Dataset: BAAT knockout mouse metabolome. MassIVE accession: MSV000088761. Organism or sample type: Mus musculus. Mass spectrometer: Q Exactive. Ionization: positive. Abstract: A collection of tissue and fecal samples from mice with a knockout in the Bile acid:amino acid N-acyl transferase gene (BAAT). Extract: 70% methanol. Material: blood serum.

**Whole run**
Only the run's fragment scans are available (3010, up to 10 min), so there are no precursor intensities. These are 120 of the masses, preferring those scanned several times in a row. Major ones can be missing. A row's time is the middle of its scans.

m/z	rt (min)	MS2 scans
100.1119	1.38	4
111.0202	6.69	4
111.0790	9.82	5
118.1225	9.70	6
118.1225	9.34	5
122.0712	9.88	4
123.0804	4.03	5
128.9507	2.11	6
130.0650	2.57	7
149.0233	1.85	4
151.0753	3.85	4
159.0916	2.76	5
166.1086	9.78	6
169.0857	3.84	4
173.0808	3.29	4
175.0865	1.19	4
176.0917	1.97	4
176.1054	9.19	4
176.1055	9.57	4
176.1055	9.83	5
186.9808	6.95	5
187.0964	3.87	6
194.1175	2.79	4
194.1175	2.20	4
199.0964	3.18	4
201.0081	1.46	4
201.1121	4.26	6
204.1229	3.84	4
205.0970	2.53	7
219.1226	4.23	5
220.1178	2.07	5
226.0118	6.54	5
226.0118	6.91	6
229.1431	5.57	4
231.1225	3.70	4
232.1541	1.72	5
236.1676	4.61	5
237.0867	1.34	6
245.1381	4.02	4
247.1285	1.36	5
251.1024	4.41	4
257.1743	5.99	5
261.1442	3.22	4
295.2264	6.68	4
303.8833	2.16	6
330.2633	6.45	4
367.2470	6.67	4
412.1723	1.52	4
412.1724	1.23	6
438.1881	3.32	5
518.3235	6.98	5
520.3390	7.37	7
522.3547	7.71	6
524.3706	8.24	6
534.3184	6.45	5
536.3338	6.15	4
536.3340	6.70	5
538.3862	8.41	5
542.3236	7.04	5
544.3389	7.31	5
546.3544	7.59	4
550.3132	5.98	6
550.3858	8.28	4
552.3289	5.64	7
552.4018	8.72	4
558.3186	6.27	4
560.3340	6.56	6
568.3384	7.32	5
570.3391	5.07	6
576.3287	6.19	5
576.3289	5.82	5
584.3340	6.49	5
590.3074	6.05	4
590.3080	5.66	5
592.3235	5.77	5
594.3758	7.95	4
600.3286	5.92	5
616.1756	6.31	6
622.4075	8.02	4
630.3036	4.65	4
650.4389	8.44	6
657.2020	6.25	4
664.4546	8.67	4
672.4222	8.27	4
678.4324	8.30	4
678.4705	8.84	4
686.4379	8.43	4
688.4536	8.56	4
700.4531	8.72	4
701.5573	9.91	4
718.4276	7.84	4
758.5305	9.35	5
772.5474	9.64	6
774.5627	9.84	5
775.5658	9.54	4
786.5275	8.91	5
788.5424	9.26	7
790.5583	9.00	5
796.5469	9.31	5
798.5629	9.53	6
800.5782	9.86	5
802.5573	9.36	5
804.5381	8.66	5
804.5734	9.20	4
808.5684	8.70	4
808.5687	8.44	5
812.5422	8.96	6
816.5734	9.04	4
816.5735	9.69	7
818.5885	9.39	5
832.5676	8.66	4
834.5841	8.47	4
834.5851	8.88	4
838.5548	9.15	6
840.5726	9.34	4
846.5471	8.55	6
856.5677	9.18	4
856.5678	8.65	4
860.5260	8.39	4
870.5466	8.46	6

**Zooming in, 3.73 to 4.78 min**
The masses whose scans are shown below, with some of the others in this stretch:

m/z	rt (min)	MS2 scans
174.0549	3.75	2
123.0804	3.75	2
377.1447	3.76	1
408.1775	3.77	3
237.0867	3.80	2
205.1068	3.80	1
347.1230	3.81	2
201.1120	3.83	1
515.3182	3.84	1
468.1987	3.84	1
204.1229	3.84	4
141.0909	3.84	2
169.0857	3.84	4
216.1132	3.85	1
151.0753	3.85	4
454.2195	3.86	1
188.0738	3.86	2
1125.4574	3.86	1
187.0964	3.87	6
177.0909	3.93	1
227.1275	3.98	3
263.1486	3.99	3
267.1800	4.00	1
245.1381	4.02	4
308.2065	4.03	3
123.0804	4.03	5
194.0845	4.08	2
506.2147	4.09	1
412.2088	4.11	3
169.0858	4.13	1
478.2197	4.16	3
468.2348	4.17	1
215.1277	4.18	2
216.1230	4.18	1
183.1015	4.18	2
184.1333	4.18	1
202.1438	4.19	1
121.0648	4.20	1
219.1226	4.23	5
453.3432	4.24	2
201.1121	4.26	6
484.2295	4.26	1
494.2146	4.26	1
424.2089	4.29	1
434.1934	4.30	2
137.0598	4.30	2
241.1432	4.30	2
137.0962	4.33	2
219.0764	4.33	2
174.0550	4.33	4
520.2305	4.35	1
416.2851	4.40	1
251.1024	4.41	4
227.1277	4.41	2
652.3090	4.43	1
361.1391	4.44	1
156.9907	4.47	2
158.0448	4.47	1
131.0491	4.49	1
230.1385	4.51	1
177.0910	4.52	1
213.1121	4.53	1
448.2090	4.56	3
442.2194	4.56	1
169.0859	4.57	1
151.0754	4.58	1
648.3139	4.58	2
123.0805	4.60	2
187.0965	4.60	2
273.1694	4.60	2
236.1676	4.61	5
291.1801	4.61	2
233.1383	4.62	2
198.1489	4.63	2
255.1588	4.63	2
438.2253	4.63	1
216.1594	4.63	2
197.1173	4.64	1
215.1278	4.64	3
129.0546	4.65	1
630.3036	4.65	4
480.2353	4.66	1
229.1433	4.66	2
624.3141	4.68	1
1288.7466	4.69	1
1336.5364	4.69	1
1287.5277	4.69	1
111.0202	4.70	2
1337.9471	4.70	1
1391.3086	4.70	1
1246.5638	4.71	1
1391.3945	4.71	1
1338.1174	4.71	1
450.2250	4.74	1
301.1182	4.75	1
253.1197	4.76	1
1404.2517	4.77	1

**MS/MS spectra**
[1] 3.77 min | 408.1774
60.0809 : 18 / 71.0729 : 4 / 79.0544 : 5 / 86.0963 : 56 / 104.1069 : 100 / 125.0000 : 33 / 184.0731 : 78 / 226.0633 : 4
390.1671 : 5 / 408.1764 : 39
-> Tentative formulas, best first: C17H31NO8P+, score 0.62; C22H27NNaO5+, score 0.34. Top candidate: [M+H]+ of C17H30NO8P. Under C17H31NO8P+: fragment formulas: 390.1671 C17H29NO7P+, 125.0000 C2H6O4P+, 104.1069 C5H14NO+, 86.0963 C5H12N+, 79.0544 C6H7+, 60.0809 C3H10N+. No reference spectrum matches.

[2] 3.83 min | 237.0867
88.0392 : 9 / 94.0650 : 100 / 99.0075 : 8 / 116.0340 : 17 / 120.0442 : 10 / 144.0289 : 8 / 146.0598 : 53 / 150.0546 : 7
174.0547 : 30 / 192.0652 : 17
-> Tentatively 4-(2-aminophenyl)-2-formamido-4-oxobutanoic acid, Nc1ccccc1C(=O)CC(NC=O)C(=O)O (C11H12N2O4, [M+H]+). Estimated probability 0.53. Likely class: Organooxygen compounds.
Ranked candidates for C11H12N2O4 [M+H]+: 4-(2-aminophenyl)-2-formamido-4-oxobutanoic acid, Nc1ccccc1C(=O)CC(NC=O)C(=O)O, p=0.53; Formylkynurenine, NC(CC(=O)c1ccccc1NC=O)C(=O)O, p=0.10; other, p=0.37
Peak assignments: 192.0652 C10H10NO3+ loss of CH3NO; 174.0547 C10H8NO2+ loss of CH5NO2; 150.0546 C8H8NO2+ loss of C3H5NO2; 146.0598 C9H8NO+ loss of C2H5NO3; 144.0289 C5H6NO4+ loss of C6H7N; 120.0442 C7H6NO+; 116.0340 C4H6NO3+; 99.0075 C4H3O3+; 94.0650 C6H8N+; 88.0392 C3H6NO2+

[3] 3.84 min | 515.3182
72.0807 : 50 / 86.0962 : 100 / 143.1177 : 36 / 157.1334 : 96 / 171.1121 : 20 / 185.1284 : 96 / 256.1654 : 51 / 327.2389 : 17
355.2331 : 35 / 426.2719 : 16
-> Likely formula C23H42N6O7 ([M+H]+, ion C23H43N6O7+). Estimated probability 0.99. Likely class: Polypeptides.
Peak assignments: 355.2331 C17H31N4O4+; 327.2389 C16H31N4O3+; 256.1654 C12H22N3O3+; 185.1284 C9H17N2O2+; 171.1121 C8H15N2O2+; 157.1334 C8H17N2O+; 143.1177 C7H15N2O+; 86.0962 C5H12N+; 72.0807 C4H10N+

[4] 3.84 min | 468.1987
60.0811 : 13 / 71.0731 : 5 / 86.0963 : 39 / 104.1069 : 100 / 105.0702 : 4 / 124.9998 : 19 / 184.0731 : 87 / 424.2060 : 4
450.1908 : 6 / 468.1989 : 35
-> Tentative formulas, best first: C19H35NO10P+, score 0.50; C24H31NNaO7+, score 0.49. Under C19H35NO10P+: assigned ions: 124.9998 C2H6O4P+, 104.1069 C5H14NO+, 86.0963 C5H12N+, 60.0811 C3H10N+. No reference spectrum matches.

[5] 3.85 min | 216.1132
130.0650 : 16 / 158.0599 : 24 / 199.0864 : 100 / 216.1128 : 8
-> Likely formula C12H13N3O ([M+H]+, ion C12H14N3O+). Estimated probability 0.79.
Peak assignments: 216.1128 precursor; 199.0864 C12H11N2O+ loss of NH3; 158.0599 C10H8NO+ loss of C2H6N2; 130.0650 C9H8N+ loss of C3H6N2O

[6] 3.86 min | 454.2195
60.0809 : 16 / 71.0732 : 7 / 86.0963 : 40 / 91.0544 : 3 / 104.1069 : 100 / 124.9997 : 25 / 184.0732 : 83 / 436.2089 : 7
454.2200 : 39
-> Tentatively the lipid LPC 11:2;O2 (C19H36NO9P, [M+H]+). Estimated probability 0.74.
Peak assignments: 454.2200 precursor; 436.2089 C19H35NO8P+ loss of H2O; 124.9997 C2H6O4P+; 104.1069 C5H14NO+; 86.0963 C5H12N+; 60.0809 C3H10N+

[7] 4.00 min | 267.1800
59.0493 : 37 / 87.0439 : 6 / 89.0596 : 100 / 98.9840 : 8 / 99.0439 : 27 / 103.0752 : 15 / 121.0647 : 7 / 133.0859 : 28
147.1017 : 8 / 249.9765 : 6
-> Likely formula C12H26O6 ([M+H]+, ion C12H27O6+). Estimated probability 0.97. Likely class: Organooxygen compounds.
Ranked candidates for C12H26O6 [M+H]+: CC(O)COCCOCCOCCOCC(C)O, p=0.08; CC(CO)OCCOCCOCCOC(C)CO, p=0.05; OCCCOCCOCCOCCOCCCO, p=0.05; CC(CO)OCC(C)OCCOCCOCCO (in silico), p=0.04; CC(O)COC(C)COCCOCCOCCO (in silico), p=0.03; other, p=0.75
Peak assignments: 147.1017 C7H15O3+; 133.0859 C6H13O3+; 121.0647 C8H9O+; 103.0752 C5H11O2+; 99.0439 C5H7O2+; 89.0596 C4H9O2+; 87.0439 C4H7O2+; 59.0493 C3H7O+

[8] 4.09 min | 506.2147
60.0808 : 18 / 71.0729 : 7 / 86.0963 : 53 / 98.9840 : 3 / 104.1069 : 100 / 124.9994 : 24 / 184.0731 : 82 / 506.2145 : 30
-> Small ions: 104.1069 C5H14NO+, 86.0963 C5H12N+, 60.0808 C3H10N+. Tentative formulas, best first: C22H37NO10P+, score 0.51; C27H33NNaO7+, score 0.42. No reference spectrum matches.

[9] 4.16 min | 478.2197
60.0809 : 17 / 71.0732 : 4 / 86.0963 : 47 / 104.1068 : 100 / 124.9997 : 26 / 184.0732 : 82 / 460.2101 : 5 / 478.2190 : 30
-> Tentative formulas, best first: C21H37NO9P+, score 0.65; C26H33NNaO6+, score 0.30. Top candidate: [M+H]+ of C21H36NO9P. Under C21H37NO9P+: peaks explained: 460.2101 C21H35NO8P+, 124.9997 C2H6O4P+, 104.1068 C5H14NO+, 86.0963 C5H12N+, 60.0809 C3H10N+. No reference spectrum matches.

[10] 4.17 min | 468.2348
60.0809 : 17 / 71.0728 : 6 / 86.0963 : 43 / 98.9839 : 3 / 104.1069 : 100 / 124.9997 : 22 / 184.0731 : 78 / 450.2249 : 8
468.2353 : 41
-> Tentatively the lipid LPC 12:2;O2 (C20H38NO9P, [M+H]+). Estimated probability 0.76.
Peak assignments: 468.2353 precursor; 450.2249 C20H37NO8P+ loss of H2O; 124.9997 C2H6O4P+; 104.1069 C5H14NO+; 86.0963 C5H12N+; 60.0809 C3H10N+

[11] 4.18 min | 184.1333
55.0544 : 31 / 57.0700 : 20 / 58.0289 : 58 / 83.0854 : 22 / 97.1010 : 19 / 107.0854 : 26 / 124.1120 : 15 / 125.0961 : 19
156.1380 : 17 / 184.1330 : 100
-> Composition C10H18NO2+; not identified further. Estimated probability 0.99.
Peak assignments: 184.1330 precursor; 156.1380 C9H18NO+ loss of CO; 125.0961 C8H13O+ loss of C2H5NO; 124.1120 C8H14N+ loss of C2H4O2; 107.0854 C8H11+ loss of C2H7NO2; 97.1010 C7H13+ loss of C3H5NO2; 83.0854 C6H11+; 58.0289 C2H4NO+; 57.0700 C4H9+; 55.0544 C4H7+

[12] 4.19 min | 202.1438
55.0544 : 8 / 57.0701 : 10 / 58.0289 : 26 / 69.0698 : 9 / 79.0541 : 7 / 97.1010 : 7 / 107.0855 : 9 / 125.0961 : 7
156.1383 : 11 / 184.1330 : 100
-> Likely 9-(methylamino)-9-oxononanoic acid, CNC(=O)CCCCCCCC(=O)O (C10H19NO3, [M+H]+). Estimated probability 0.74. Likely class: Fatty Acyls.
Ranked candidates for C10H19NO3 [M+H]+: 9-(methylamino)-9-oxononanoic acid, CNC(=O)CCCCCCCC(=O)O, p=0.74; other, p=0.26
Peak assignments: 184.1330 C10H18NO2+ loss of H2O; 156.1383 C9H18NO+ loss of CH2O2; 125.0961 C8H13O+ loss of C2H7NO2; 107.0855 C8H11+; 97.1010 C7H13+; 79.0541 C6H7+; 69.0698 C5H9+; 58.0289 C2H4NO+; 57.0701 C4H9+; 55.0544 C4H7+

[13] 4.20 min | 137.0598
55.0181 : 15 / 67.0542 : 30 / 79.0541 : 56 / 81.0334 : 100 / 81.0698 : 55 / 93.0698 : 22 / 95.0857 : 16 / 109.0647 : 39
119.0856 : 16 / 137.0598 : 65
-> Composition C8H9O2+; not identified further. May be an in-source fragment. Estimated probability 1.00.
Peak assignments: 137.0598 precursor; 109.0647 C7H9O+ loss of CO; 93.0698 C7H9+ loss of CO2; 81.0698 C6H9+ loss of C2O2; 81.0334 C5H5O+ loss of C3H4O; 79.0541 C6H7+ loss of C2H2O2; 67.0542 C5H7+ loss of C3H2O2; 55.0181 C3H3O+ loss of C5H6O

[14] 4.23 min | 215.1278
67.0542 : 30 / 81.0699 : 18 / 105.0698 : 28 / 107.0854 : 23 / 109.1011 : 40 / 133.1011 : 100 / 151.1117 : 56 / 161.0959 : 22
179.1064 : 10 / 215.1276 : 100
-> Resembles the [M+H]+ spectrum of Dodecanedioic acid (O=C(O)CCCCCCCCCCC(=O)O, m/z 231.1591); the precursor differs by -CH4. That gives C11H18O4 ([M+H]+). The scaffold is a hypothesis.
Peak assignments: 215.1276 precursor; 179.1064 C11H15O2+ loss of 2 H2O; 161.0959 C11H13O+ loss of 3 H2O; 151.1117 C10H15O+ loss of CH2O2 + H2O; 133.1011 C10H13+; 109.1011 C8H13+; 107.0854 C8H11+; 105.0698 C8H9+; 81.0699 C6H9+; 67.0542 C5H7+

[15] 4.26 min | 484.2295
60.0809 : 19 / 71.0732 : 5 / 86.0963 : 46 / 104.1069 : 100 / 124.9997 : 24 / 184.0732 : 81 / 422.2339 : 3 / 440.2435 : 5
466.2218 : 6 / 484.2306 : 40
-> Likely formula C20H38NO10P ([M+H]+, ion C20H39NO10P+). Estimated probability 0.95. Likely class: Glycerophospholipids.
Ranked candidates for C20H38NO10P [M+H]+: CCCCCC(=O)OCC(COP(=O)([O-])OCC[N+](C)(C)C)OC(=O)CCCCC(=O)O (in silico), p=0.04; CCCCCCC(=O)OCC(COP(=O)([O-])OCC[N+](C)(C)C)OC(=O)CCCC(=O)O (in silico), p=0.04; CCCCCC(=O)OC(COC(=O)CCCCC(=O)O)COP(=O)([O-])OCC[N+](C)(C)C (in silico), p=0.03; other, p=0.89
Peak assignments: 484.2306 precursor; 124.9997 C2H6O4P+; 104.1069 C5H14NO+; 86.0963 C5H12N+; 60.0809 C3H10N+

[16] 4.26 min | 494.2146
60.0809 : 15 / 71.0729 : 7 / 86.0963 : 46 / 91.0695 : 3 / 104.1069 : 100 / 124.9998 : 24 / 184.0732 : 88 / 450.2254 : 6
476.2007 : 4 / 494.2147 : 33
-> Tentative formulas, best first: C21H37NO10P+, score 0.51; C26H33NNaO7+, score 0.44. Top candidate: [M+H]+ of C21H36NO10P. Under C21H37NO10P+: assigned ions: 450.2254 C20H37NO8P+, 124.9998 C2H6O4P+, 104.1069 C5H14NO+, 86.0963 C5H12N+, 60.0809 C3H10N+. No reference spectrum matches.

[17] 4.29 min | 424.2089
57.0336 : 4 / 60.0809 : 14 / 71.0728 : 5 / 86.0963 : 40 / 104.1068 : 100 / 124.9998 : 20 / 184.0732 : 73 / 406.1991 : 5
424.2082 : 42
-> Likely formula C18H34NO8P ([M+H]+, ion C18H35NO8P+). Estimated probability 0.91. Likely class: Glycerophospholipids.
Peak assignments: 424.2082 precursor; 406.1991 C18H33NO7P+ loss of H2O; 124.9998 C2H6O4P+; 104.1068 C5H14NO+; 86.0963 C5H12N+; 60.0809 C3H10N+

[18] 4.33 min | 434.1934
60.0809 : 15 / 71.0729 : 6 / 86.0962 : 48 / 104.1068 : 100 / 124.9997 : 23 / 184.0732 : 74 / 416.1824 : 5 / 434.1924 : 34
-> Tentative formulas, best first: C19H33NO8P+, score 0.73; C24H29NNaO5+, score 0.23. Top candidate: [M+H]+ of C19H32NO8P. Under C19H33NO8P+: peaks explained: 416.1824 C19H31NO7P+, 124.9997 C2H6O4P+, 104.1068 C5H14NO+, 86.0962 C5H12N+, 60.0809 C3H10N+. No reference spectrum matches.

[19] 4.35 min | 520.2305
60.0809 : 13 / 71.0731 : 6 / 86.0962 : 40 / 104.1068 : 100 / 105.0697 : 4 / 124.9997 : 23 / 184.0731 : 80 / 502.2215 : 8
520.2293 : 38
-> Small ions: 104.1068 C5H14NO+, 86.0962 C5H12N+, 60.0809 C3H10N+. No formula scored well. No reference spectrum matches.

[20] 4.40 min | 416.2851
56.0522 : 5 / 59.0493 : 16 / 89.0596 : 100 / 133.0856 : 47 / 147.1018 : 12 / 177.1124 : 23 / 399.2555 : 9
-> Likely formula C18H38O9 ([M+NH4]+, ion C18H42NO9+). Estimated probability 0.98. Likely class: Organooxygen compounds.
Ranked candidates for C18H38O9 [M+NH4]+: CC(O)COC(C)COCCOCCOCCOCCOCCOCCO (in silico), p=0.13; COCCOCCOCCOCCOCCOCCOCCOCCCO, p=0.05; COCCOCCOCCOCCOCCOCCOCCOCCOC, p=0.05; CC(CO)OCC(C)OCCOCCOCCOCCOCCOCCO (in silico), p=0.03; other, p=0.74
Peak assignments: 177.1124 C8H17O4+; 147.1018 C7H15O3+; 133.0856 C6H13O3+; 89.0596 C4H9O2+; 59.0493 C3H7O+

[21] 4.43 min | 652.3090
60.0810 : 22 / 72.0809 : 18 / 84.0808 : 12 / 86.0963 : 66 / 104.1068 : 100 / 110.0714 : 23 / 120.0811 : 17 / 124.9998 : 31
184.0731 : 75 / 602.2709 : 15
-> Small ions: 120.0811 C8H10N+, 110.0714 C5H8N3+, 104.1068 C5H14NO+, 86.0963 C5H12N+, 84.0808 C5H10N+, 72.0809 C4H10N+, 60.0810 C3H10N+. No formula scored well. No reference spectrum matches.

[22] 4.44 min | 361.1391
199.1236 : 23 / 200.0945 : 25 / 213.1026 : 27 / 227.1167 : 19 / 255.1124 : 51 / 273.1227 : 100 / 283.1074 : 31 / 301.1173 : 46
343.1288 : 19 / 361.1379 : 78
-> Likely formula C18H20N2O6 ([M+H]+, ion C18H21N2O6+). Estimated probability 0.95.
Ranked candidates for C18H20N2O6 [M+H]+: CC1=C(CCC(=O)O)C(=Cc2[nH]c(C=O)c(C)c2CCC(=O)O)NC1=O (in silico), p=0.09; Cc1c(-c2[nH]c(C=O)c(CCC(=O)O)c2C)[nH]c(C=O)c1CCC(=O)O (in silico), p=0.03; Cc1c(C=O)[nH]c(-c2[nH]c(C=O)c(C)c2CCC(=O)O)c1CCC(=O)O (in silico), p=0.03; other, p=0.85
Peak assignments: 361.1379 precursor; 343.1288 C18H19N2O5+ loss of H2O; 301.1173 C16H17N2O4+ loss of C2H4O2; 283.1074 C16H15N2O3+ loss of C2H6O3; 273.1227 C15H17N2O3+ loss of C3H4O3; 255.1124 C15H15N2O2+; 227.1167 C14H15N2O+; 213.1026 C13H13N2O+; 200.0945 C12H12N2O+•; 199.1236 C13H15N2+

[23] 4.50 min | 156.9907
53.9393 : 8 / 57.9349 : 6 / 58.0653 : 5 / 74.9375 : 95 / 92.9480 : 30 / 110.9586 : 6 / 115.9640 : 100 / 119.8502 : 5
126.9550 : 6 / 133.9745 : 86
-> Likely inorganic or metal-containing ion. Estimated probability 0.80.

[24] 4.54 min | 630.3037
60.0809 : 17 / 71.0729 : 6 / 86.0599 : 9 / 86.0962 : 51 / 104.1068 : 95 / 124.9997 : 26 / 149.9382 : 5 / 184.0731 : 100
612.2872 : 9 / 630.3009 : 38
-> Tentative formulas, best first: C30H49NO11P+, score 0.51; C35H45NNaO8+, score 0.10. Under C30H49NO11P+: assigned product ions: 124.9997 C2H6O4P+, 104.1068 C5H14NO+, 86.0962 C5H12N+, 86.0599 C4H8NO+, 60.0809 C3H10N+. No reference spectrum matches.

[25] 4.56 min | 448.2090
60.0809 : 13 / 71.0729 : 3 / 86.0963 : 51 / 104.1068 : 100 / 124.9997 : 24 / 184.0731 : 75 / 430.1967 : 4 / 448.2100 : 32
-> Tentative formulas, best first: C20H35NO8P+, score 0.85; C25H31NNaO5+, score 0.13. Top candidate: [M+H]+ of C20H34NO8P. Under C20H35NO8P+: assigned product ions: 430.1967 C20H33NO7P+, 124.9997 C2H6O4P+, 104.1068 C5H14NO+, 86.0963 C5H12N+, 60.0809 C3H10N+. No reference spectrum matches.

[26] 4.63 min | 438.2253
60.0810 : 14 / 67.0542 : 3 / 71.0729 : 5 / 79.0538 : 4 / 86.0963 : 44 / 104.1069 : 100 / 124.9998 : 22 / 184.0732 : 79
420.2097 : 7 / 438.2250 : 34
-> Likely formula C19H36NO8P ([M+H]+, ion C19H37NO8P+). Estimated probability 0.83. Likely class: Glycerophospholipids.
Peak assignments: 438.2250 precursor; 124.9998 C2H6O4P+; 104.1069 C5H14NO+; 86.0963 C5H12N+; 60.0810 C3H10N+

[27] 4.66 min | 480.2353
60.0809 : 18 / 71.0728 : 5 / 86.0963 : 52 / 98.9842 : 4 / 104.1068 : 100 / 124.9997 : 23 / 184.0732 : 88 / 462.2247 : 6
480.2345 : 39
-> Best ion formula, uncertain: C21H39NO9P+. Estimated probability 0.65.
Peak assignments: 480.2345 precursor; 462.2247 C21H37NO8P+ loss of H2O; 124.9997 C2H6O4P+; 104.1068 C5H14NO+; 86.0963 C5H12N+; 60.0809 C3H10N+

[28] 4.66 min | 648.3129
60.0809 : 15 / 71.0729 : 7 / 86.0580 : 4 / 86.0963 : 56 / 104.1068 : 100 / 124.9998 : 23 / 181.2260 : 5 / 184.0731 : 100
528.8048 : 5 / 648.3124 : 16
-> Small ions: 104.1068 C5H14NO+, 86.0963 C5H12N+, 60.0809 C3H10N+. Tentative formulas, best first: C35H47NNaO9+, score 0.39; C32H51KNO10+, score 0.08. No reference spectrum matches.

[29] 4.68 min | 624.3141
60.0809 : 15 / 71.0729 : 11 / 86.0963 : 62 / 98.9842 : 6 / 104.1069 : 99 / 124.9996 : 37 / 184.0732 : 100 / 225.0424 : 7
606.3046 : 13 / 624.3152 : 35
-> Best ion formula, uncertain: C28H51NO12P+. Estimated probability 0.67.
Peak assignments: 624.3152 precursor; 606.3046 C28H49NO11P+ loss of H2O; 124.9996 C2H6O4P+; 104.1069 C5H14NO+; 98.9842 H4O4P+; 86.0963 C5H12N+; 60.0809 C3H10N+

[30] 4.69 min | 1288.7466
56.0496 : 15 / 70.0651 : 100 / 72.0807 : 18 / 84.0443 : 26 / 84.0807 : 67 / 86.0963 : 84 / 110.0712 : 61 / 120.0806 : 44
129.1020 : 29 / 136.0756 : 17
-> Small ions: 136.0756 C8H10NO+, 129.1020 C6H13N2O+, 120.0806 C8H10N+, 110.0712 C5H8N3+, 86.0963 C5H12N+, 84.0807 C5H10N+, 84.0443 C4H6NO+, 72.0807 C4H10N+, 70.0651 C4H8N+, 56.0496 C3H6N+. No formula scored well. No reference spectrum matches.

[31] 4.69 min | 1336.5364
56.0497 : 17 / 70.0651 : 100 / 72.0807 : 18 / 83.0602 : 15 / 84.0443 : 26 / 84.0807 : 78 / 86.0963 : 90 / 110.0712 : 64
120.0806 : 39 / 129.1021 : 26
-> Small ions: 129.1021 C6H13N2O+, 120.0806 C8H10N+, 110.0712 C5H8N3+, 86.0963 C5H12N+, 84.0807 C5H10N+, 84.0443 C4H6NO+, 83.0602 C4H7N2+, 72.0807 C4H10N+, 70.0651 C4H8N+, 56.0497 C3H6N+. No formula scored well. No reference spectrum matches.

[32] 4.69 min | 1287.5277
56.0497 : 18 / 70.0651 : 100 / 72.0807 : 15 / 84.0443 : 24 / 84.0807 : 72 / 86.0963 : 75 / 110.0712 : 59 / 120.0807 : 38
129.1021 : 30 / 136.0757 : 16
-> Small ions: 136.0757 C8H10NO+, 129.1021 C6H13N2O+, 120.0807 C8H10N+, 110.0712 C5H8N3+, 86.0963 C5H12N+, 84.0807 C5H10N+, 84.0443 C4H6NO+, 72.0807 C4H10N+, 70.0651 C4H8N+, 56.0497 C3H6N+. No formula scored well. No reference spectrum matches.

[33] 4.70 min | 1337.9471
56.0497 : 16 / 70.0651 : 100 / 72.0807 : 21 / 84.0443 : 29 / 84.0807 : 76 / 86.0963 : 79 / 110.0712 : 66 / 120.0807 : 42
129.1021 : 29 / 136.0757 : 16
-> Small ions: 136.0757 C8H10NO+, 129.1021 C6H13N2O+, 120.0807 C8H10N+, 110.0712 C5H8N3+, 86.0963 C5H12N+, 84.0807 C5H10N+, 84.0443 C4H6NO+, 72.0807 C4H10N+, 70.0651 C4H8N+, 56.0497 C3H6N+. No formula scored well. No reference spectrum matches.

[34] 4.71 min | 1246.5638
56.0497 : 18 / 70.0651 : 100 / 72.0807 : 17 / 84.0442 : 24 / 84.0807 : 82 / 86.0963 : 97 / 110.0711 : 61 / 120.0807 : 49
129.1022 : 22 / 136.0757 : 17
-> Best ion formula, uncertain: C63H77N13NaO13+. This ion alone may not settle the call. Estimated probability 0.78.
Peak assignments: 136.0757 C8H10NO+; 129.1022 C6H13N2O+; 120.0807 C8H10N+; 110.0711 C5H8N3+; 86.0963 C5H12N+; 84.0807 C5H10N+; 84.0442 C4H6NO+; 72.0807 C4H10N+; 70.0651 C4H8N+; 56.0497 C3H6N+

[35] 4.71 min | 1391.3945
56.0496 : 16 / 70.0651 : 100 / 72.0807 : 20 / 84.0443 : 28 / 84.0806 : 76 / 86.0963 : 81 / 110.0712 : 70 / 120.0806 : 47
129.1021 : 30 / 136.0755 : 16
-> Small ions: 136.0755 C8H10NO+, 129.1021 C6H13N2O+, 120.0806 C8H10N+, 110.0712 C5H8N3+, 86.0963 C5H12N+, 84.0806 C5H10N+, 84.0443 C4H6NO+, 72.0807 C4H10N+, 70.0651 C4H8N+, 56.0496 C3H6N+. No formula scored well. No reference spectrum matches.

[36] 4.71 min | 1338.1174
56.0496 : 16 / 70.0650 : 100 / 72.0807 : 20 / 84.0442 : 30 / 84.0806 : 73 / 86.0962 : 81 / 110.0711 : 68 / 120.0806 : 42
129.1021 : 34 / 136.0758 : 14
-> Small ions: 136.0758 C8H10NO+, 129.1021 C6H13N2O+, 120.0806 C8H10N+, 110.0711 C5H8N3+, 86.0962 C5H12N+, 84.0806 C5H10N+, 84.0442 C4H6NO+, 72.0807 C4H10N+, 70.0650 C4H8N+, 56.0496 C3H6N+. No formula scored well. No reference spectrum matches.

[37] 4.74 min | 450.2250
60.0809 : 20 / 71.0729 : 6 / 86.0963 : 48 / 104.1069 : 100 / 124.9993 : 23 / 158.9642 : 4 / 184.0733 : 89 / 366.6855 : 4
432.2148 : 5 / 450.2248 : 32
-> Tentative formulas, best first: C20H37NO8P+, score 0.83; C25H33NNaO5+, score 0.08. Top candidate: [M+H]+ of C20H36NO8P. Under C20H37NO8P+: assigned product ions: 432.2148 C20H35NO7P+, 124.9993 C2H6O4P+, 104.1069 C5H14NO+, 86.0963 C5H12N+, 60.0809 C3H10N+. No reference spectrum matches.

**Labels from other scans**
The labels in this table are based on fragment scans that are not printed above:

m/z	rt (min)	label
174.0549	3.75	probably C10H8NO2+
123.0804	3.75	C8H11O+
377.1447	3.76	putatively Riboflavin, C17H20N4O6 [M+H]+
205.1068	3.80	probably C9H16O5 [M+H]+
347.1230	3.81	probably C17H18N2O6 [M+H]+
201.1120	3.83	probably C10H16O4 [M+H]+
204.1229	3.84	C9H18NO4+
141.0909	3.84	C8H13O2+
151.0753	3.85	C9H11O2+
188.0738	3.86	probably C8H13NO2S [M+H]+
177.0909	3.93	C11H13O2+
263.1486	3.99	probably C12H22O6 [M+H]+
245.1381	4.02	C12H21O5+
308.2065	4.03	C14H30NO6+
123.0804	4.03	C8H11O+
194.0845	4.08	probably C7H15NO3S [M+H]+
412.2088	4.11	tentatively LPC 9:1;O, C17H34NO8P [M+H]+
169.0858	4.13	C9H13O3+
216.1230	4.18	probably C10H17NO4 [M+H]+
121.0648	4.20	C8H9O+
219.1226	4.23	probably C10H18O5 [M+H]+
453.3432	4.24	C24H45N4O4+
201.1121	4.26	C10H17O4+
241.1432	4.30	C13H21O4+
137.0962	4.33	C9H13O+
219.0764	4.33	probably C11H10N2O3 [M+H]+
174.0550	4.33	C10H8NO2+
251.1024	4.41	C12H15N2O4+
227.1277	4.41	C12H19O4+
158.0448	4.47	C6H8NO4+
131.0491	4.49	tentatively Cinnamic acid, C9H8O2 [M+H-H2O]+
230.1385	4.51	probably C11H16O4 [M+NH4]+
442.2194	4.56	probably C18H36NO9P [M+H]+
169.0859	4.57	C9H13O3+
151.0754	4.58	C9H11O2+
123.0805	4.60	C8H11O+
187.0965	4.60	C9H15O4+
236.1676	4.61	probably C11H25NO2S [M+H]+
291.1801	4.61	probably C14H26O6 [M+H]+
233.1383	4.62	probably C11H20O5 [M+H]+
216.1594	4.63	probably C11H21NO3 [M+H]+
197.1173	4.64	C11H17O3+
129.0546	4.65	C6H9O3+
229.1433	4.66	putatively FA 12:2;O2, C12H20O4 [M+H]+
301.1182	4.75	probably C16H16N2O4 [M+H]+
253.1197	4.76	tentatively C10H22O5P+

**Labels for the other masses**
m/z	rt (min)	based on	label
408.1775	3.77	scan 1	unlabelled
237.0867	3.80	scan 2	tentatively 4-(2-aminophenyl)-2-formamido-4-oxobutanoic acid, C11H12N2O4 [M+H]+
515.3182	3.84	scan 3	probably C23H42N6O7 [M+H]+
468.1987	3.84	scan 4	unlabelled
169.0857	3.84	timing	probably [M+H-2H2O]+ of the molecule that gives 205.1068 (C9H16O5)
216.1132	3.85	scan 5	probably C12H13N3O [M+H]+
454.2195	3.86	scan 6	tentatively LPC 11:2;O2, C19H36NO9P [M+H]+
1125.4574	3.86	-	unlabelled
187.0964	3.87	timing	probably [M+H-H2O]+ of the molecule that gives 205.1068 (C9H16O5)
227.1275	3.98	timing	probably [M+H-2H2O]+ of the molecule that gives 263.1486 (C12H22O6)
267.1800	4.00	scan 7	probably C12H26O6 [M+H]+
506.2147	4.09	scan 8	unlabelled
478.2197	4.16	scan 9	unlabelled
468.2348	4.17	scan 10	tentatively LPC 12:2;O2, C20H38NO9P [M+H]+
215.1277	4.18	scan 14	probably C11H18O4 [M+H]+
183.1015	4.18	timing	probably [M+H-2H2O]+ of the molecule that gives 219.1226 (C10H18O5)
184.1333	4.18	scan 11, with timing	probably [M+H-H2O]+ of the molecule that gives 202.1438 (likely 9-(methylamino)-9-oxononanoic acid)
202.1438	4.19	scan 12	likely 9-(methylamino)-9-oxononanoic acid, C10H19NO3 [M+H]+
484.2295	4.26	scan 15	probably C20H38NO10P [M+H]+
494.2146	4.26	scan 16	unlabelled
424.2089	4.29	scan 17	probably C18H34NO8P [M+H]+
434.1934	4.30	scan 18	unlabelled
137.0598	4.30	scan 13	C8H9O2+
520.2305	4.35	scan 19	unlabelled
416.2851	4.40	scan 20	probably C18H38O9 [M+NH4]+
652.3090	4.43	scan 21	unlabelled
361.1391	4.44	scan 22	probably C18H20N2O6 [M+H]+
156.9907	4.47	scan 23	probably an inorganic or metal-containing ion
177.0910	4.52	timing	probably [M+H-2H2O]+ of the molecule that gives 230.1385 (C11H16O4)
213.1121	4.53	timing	probably [M+H]+ of the molecule that gives 230.1385 (C11H16O4)
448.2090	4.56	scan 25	unlabelled
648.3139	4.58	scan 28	unlabelled
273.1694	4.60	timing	probably [M+H-H2O]+ of the molecule that gives 291.1801 (C14H26O6)
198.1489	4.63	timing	probably [M+H-H2O]+ of the molecule that gives 216.1594 (C11H21NO3)
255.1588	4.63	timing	probably [M+H-2H2O]+ of the molecule that gives 291.1801 (C14H26O6)
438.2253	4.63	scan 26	probably C19H36NO8P [M+H]+
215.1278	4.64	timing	probably [M+H-H2O]+ of the molecule that gives 233.1383 (C11H20O5)
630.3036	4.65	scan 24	unlabelled
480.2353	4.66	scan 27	tentatively C21H39NO9P+
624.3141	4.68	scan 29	tentatively C28H51NO12P+
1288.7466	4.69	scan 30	unlabelled
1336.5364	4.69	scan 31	unlabelled
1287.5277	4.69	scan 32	unlabelled
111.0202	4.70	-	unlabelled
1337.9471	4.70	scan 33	unlabelled
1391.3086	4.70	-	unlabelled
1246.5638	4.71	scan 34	tentatively C63H77N13NaO13+
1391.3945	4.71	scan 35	unlabelled
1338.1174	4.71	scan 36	unlabelled
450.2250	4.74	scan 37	unlabelled
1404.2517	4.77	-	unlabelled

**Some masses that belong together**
- At 3.80 min, 3 masses probably come from one molecule, C9H16O5: 205.1068 [M+H]+, 187.0964 [M+H-H2O]+ and 169.0857 [M+H-2H2O]+.
- At 3.99 min, 2 masses probably come from one molecule, C12H22O6: 263.1486 [M+H]+ and 227.1275 [M+H-2H2O]+.
- At 4.19 min, 2 masses probably come from one molecule, likely 9-(methylamino)-9-oxononanoic acid (C10H19NO3): 202.1438 [M+H]+ and 184.1333 [M+H-H2O]+.
- At 4.23 min, 2 masses probably come from one molecule, C10H18O5: 219.1226 [M+H]+ and 183.1015 [M+H-2H2O]+.
- At 4.51 min, 3 masses probably come from one molecule, C11H16O4: 230.1385 [M+NH4]+, 213.1121 [M+H]+ and 177.0910 [M+H-2H2O]+.
- At 4.61 min, 3 masses probably come from one molecule, C14H26O6: 291.1801 [M+H]+, 273.1694 [M+H-H2O]+ and 255.1588 [M+H-2H2O]+.
- At 4.62 min, 2 masses probably come from one molecule, C11H20O5: 233.1383 [M+H]+ and 215.1278 [M+H-H2O]+.
- At 4.63 min, 2 masses probably come from one molecule, C11H21NO3: 216.1594 [M+H]+ and 198.1489 [M+H-H2O]+.